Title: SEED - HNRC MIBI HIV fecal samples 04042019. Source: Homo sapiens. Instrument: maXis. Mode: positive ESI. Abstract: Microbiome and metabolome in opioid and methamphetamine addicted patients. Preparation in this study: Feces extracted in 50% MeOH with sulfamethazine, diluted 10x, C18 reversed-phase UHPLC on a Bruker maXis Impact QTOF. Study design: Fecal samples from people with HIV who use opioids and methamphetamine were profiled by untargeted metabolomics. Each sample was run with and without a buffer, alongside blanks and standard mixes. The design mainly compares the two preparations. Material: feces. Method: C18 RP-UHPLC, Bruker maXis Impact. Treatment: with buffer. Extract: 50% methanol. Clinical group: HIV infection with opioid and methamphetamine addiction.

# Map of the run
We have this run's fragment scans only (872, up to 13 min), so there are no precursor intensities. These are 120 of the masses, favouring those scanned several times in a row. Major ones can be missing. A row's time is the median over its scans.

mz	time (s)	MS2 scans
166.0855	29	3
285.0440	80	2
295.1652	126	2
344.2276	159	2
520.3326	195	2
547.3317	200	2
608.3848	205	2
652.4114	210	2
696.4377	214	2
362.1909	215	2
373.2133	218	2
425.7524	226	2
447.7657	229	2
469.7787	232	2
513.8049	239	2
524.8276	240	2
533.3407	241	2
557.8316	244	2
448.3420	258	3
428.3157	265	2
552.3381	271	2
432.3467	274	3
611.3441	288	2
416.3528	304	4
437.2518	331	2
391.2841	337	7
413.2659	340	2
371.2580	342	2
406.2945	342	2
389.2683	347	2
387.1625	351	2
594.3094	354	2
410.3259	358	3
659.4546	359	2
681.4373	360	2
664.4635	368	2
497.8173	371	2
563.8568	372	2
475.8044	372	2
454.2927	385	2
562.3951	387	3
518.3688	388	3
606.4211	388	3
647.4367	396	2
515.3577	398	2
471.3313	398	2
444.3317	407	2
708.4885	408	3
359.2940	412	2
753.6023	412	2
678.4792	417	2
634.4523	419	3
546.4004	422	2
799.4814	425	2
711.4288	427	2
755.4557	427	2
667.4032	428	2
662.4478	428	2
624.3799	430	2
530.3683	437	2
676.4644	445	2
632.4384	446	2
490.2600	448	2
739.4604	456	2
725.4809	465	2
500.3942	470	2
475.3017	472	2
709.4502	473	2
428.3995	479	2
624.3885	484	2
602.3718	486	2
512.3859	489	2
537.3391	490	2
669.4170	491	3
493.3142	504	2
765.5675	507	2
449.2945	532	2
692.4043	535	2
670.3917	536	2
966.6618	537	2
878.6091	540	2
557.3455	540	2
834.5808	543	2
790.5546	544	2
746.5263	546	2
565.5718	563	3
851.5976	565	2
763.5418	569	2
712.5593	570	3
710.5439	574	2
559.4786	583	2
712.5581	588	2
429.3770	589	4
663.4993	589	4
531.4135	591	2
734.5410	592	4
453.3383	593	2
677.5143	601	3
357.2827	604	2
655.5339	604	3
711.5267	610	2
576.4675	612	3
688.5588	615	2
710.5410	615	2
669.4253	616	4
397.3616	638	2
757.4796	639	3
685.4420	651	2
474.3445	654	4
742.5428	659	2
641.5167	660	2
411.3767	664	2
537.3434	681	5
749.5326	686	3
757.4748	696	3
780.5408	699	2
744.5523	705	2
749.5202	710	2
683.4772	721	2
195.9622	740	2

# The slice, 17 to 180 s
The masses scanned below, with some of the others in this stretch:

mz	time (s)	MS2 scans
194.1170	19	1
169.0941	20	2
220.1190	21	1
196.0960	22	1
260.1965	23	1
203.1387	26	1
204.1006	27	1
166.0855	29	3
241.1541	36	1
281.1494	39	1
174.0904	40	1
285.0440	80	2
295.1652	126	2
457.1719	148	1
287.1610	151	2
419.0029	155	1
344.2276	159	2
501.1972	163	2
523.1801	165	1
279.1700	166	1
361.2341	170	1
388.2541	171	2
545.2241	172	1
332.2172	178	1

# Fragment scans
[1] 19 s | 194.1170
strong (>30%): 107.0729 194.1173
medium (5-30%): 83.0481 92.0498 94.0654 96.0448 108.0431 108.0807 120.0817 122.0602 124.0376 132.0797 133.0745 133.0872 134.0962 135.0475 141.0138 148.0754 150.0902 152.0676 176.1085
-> Ion C11H16NO2+, likely [M+H]+ of C11H15NO2; structure open. Class: Pyridines and derivatives.
Peak assignments: m/z 83.0481 C5H7O+ loss of C6H9NO; m/z 92.0498 C6H6N+ loss of C5H10O2; m/z 94.0654 C6H8N+ loss of C5H8O2; m/z 96.0448 C5H6NO+ loss of C6H10O; m/z 107.0729 C7H9N+•; m/z 108.0431 C6H6NO+ loss of C5H10O; m/z 108.0807 C7H10N+ loss of C4H6O2; m/z 122.0602 C7H8NO+ loss of C4H8O; m/z 132.0797 C9H10N+ loss of C2H6O2; m/z 134.0962 C9H12N+ loss of C2H4O2; m/z 148.0754 C9H10NO+ loss of C2H6O; m/z 150.0902 C9H12NO+ loss of C2H4O; m/z 194.1173 precursor

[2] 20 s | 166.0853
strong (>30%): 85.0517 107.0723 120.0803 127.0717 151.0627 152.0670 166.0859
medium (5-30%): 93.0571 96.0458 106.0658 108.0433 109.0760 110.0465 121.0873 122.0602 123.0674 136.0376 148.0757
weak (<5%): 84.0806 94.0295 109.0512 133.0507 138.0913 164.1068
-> Ion C9H12NO2+, likely [M+H]+ of C9H11NO2; structure open.
Peak assignments: m/z 84.0806 C5H10N+ loss of C4H2O2; m/z 107.0723 C7H9N+•; m/z 108.0433 C6H6NO+ loss of C3H6O; m/z 120.0803 C8H10N+ loss of CH2O2; m/z 122.0602 C7H8NO+ loss of C2H4O; m/z 148.0757 C9H10NO+ loss of H2O; m/z 151.0627 C8H9NO2+•; m/z 166.0859 precursor
Structure candidates for C9H11NO2 [M+H]+, most likely first: 4-(Dimethylamino)benzoic acid, CN(C)c1ccc(C(=O)O)cc1 0.21; 4-methyl-6,7-dihydro-1,4-benzoxazin-3-one, CN1C(=O)COC2=CCCC=C21 0.05; 1-(5-methoxy-2-methyl-4-pyridinyl)ethanone, COc1cnc(C)cc1C(C)=O 0.04; not listed 0.70

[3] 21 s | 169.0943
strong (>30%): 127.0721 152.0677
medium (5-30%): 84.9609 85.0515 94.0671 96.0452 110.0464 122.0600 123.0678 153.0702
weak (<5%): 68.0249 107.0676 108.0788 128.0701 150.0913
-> Ion formula probably C4H9N8+. This spectrum alone may not be enough to confirm it.
Structure candidates for C4H8N8 [M+H]+, most likely first: 2-(4,6-diamino-1,3,5-triazin-2-yl)guanidine, NC(N)=Nc1nc(N)nc(N)n1 0.47; not listed 0.53

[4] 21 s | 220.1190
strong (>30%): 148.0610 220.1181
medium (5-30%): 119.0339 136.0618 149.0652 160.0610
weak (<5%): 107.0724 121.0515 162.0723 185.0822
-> [M+H]+ of C10H13N5O; best candidate, uncertain: Zeatin, CC(=CCNc1nc[nH]c2ncnc1-2)CO. Class: Imidazopyrimidines.
Peak assignments: m/z 119.0339 C5H3N4+ loss of C5H11NO; m/z 136.0618 C5H6N5+ loss of C5H8O; m/z 148.0610 C6H6N5+ loss of C4H8O; m/z 160.0610 C7H6N5+ loss of C3H8O; m/z 220.1181 precursor
Structure candidates for C10H13N5O [M+H]+, most likely first: Zeatin, CC(=CCNc1nc[nH]c2ncnc1-2)CO 0.57; 3-ethyl-1-(7H-purin-6-yl)azetidin-3-ol, CCC1(O)CN(c2ncnc3nc[nH]c23)C1 0.09; not listed 0.34

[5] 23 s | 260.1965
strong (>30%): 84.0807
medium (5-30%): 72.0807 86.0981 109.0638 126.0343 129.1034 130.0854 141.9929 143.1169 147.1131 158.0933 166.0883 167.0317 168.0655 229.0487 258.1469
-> Tentatively H-Lys-Leu-OH, CC(C)CC(NC(=O)C(N)CCCCN)C(=O)O or a related isomer (C12H25N3O3, [M+H]+). This scan alone may not settle the call.
Peak assignments: m/z 72.0807 C4H10N+ loss of C8H16N2O3; m/z 84.0807 C5H10N+ loss of C7H16N2O3; m/z 109.0638 C7H9O+; m/z 130.0854 C6H12NO2+ loss of C6H14N2O; m/z 143.1169 C7H15N2O+ loss of C5H11NO2; m/z 147.1131 C6H15N2O2+ loss of C6H11NO

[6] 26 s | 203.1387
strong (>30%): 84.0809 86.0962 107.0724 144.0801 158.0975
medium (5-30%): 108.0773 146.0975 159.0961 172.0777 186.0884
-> Composition C9H19N2O3+; not identified further. This scan alone may not settle the call.

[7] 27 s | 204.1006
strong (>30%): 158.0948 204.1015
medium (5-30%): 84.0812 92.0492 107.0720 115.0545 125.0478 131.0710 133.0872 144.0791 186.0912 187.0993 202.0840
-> Precursor loses CH2O2 to 158.0948, C2H4O2 to 144.0791. Fragments with one fitting formula: 92.0492 C6H6N+.

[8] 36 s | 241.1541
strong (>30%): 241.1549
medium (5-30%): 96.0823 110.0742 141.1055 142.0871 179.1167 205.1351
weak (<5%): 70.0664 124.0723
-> Ion formula probably C12H21N2O3+. This scan alone may not settle the call.

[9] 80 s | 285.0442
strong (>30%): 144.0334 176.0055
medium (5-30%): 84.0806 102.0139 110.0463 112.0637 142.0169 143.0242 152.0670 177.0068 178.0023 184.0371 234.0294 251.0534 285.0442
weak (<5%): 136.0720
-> [M+H]+ of C6H8N10S2; best candidate, uncertain: Nc1nc(N)nc(SSc2nc(N)nc(N)n2)n1.
Structure candidates for C6H8N10S2 [M+H]+, most likely first: Nc1nc(N)nc(SSc2nc(N)nc(N)n2)n1 0.60; Nc1nc(N=CSSC=Nc2n[nH]c(N)n2)n[nH]1 (in silico) 0.04; not listed 0.36

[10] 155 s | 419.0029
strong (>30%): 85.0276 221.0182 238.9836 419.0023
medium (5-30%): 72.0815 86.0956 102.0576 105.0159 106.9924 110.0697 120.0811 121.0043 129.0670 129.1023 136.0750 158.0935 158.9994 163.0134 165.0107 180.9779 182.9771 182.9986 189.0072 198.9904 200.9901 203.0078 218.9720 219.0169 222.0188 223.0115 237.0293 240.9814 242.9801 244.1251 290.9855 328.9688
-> Fragments with one fitting formula: 136.0750 C8H10NO+, 129.1023 C6H13N2O+, 86.0956 C5H12N+, 85.0276 C4H5O2+. Commonly read as 86.0956 (leucine or isoleucine immonium), though other structures fit.

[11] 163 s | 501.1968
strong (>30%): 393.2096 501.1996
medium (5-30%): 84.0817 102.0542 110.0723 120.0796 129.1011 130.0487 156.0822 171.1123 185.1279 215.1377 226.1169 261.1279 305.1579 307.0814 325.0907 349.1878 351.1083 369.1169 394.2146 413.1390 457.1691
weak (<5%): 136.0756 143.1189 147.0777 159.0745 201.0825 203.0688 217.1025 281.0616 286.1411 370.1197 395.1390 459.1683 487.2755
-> Fragments with one fitting formula: 171.1123 C8H15N2O2+, 136.0756 C8H10NO+, 102.0542 C4H8NO2+.

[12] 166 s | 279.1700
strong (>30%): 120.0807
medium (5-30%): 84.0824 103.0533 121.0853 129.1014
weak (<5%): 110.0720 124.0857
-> Tentatively 2-[[(2S)-2-amino-3-phenylpropanoyl]amino]hexanoic acid, CCCCC(NC(=O)C(N)Cc1ccccc1)C(=O)O or a related isomer (C15H22N2O3, [M+H]+). Class: Carboxylic acids and derivatives.
Peak assignments: m/z 103.0533 C8H7+ loss of C7H16N2O3; m/z 120.0807 C8H10N+ loss of C7H13NO3; m/z 129.1014 C6H13N2O+ loss of C9H10O2

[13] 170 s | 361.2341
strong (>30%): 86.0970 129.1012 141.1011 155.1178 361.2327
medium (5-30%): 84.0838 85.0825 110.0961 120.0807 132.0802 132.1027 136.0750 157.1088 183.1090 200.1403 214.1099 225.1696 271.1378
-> Fragments with one fitting formula: 155.1178 C8H15N2O+, 136.0750 C8H10NO+, 132.0802 C9H10N+, 120.0807 C8H10N+, 110.0961 C7H12N+. Commonly read as 136.0750 (tyrosine immonium), 120.0807 (phenylalanine immonium), though other structures fit.

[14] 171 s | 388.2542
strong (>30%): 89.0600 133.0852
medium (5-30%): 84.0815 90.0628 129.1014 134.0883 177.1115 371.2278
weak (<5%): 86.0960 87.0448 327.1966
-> [M+NH4]+ of C16H34O9, probably Octaethylene glycol, OCCOCCOCCOCCOCCOCCOCCOCCO. Class: Organooxygen compounds.
Peak assignments: m/z 89.0600 C4H9O2+ (piece *CCOCCO); m/z 133.0852 C6H13O3+ (piece *CCOCCOCCO); m/z 177.1115 C8H17O4+ (piece *CCOCCOCCOCCO)
Structure candidates for C16H34O9 [M+NH4]+, most likely first: Octaethylene glycol, OCCOCCOCCOCCOCCOCCOCCOCCO 0.88; not listed 0.12

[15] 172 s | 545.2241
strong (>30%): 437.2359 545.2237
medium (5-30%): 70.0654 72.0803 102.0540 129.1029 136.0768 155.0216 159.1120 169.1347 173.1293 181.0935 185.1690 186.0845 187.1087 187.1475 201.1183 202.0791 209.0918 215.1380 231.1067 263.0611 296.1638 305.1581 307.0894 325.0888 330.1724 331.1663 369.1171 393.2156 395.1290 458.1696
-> Fragments with one fitting formula: 159.1120 C7H15N2O2+, 102.0540 C4H8NO2+, 72.0803 C4H10N+, 70.0654 C4H8N+.

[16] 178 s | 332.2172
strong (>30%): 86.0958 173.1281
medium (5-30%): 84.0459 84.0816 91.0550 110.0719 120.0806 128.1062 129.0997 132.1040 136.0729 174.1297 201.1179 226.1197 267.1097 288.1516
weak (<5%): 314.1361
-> Ion C15H30N3O5+, likely [M+H]+ of C15H29N3O5; structure open. Class: Carboxylic acids and derivatives.
Peak assignments: m/z 86.0958 C5H12N+; m/z 120.0806 C8H10N+; m/z 128.1062 C7H14NO+; m/z 173.1281 C8H17N2O2+ loss of C7H13NO3
Structure candidates for C15H29N3O5 [M+H]+, most likely first: Ser-Ile-Ile, CCC(C)C(NC(=O)C(NC(=O)C(N)CO)C(C)CC)C(=O)O 0.16; Ser-Ile-Leu, CCC(C)C(NC(=O)C(N)CO)C(=O)NC(CC(C)C)C(=O)O 0.10; Ser-Leu-Leu, CC(C)CC(NC(=O)C(CC(C)C)NC(=O)C(N)CO)C(=O)O 0.04; Ser-Leu-Ile, CCC(C)C(NC(=O)C(CC(C)C)NC(=O)C(N)CO)C(=O)O 0.04; not listed 0.66

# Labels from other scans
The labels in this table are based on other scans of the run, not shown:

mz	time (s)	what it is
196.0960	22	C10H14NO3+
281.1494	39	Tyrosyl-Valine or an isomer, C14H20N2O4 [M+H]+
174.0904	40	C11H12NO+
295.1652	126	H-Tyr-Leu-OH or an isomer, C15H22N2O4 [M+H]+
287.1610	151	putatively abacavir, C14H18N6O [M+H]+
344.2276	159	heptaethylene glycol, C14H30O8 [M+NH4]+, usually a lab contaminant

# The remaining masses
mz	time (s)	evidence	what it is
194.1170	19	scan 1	probably C11H15NO2 [M+H]+
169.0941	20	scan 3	tentatively C4H9N8+
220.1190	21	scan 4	tentatively Zeatin, C10H13N5O [M+H]+
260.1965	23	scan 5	tentatively H-Lys-Leu-OH or an isomer, C12H25N3O3 [M+H]+
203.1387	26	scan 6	probably C9H19N2O3+
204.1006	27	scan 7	unknown
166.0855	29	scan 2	probably C9H11NO2 [M+H]+
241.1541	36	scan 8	tentatively C12H21N2O3+
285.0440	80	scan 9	tentatively Nc1nc(N)nc(SSc2nc(N)nc(N)n2)n1, C6H8N10S2 [M+H]+
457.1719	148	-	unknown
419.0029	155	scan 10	unknown
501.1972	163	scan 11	unknown
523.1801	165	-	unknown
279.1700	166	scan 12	tentatively 2-[[(2S)-2-amino-3-phenylpropanoyl]amino]hexanoic acid or an isomer, C15H22N2O3 [M+H]+
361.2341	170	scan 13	unknown
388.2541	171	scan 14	likely Octaethylene glycol, C16H34O9 [M+NH4]+, usually a lab contaminant
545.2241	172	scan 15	unknown
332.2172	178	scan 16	probably C15H29N3O5 [M+H]+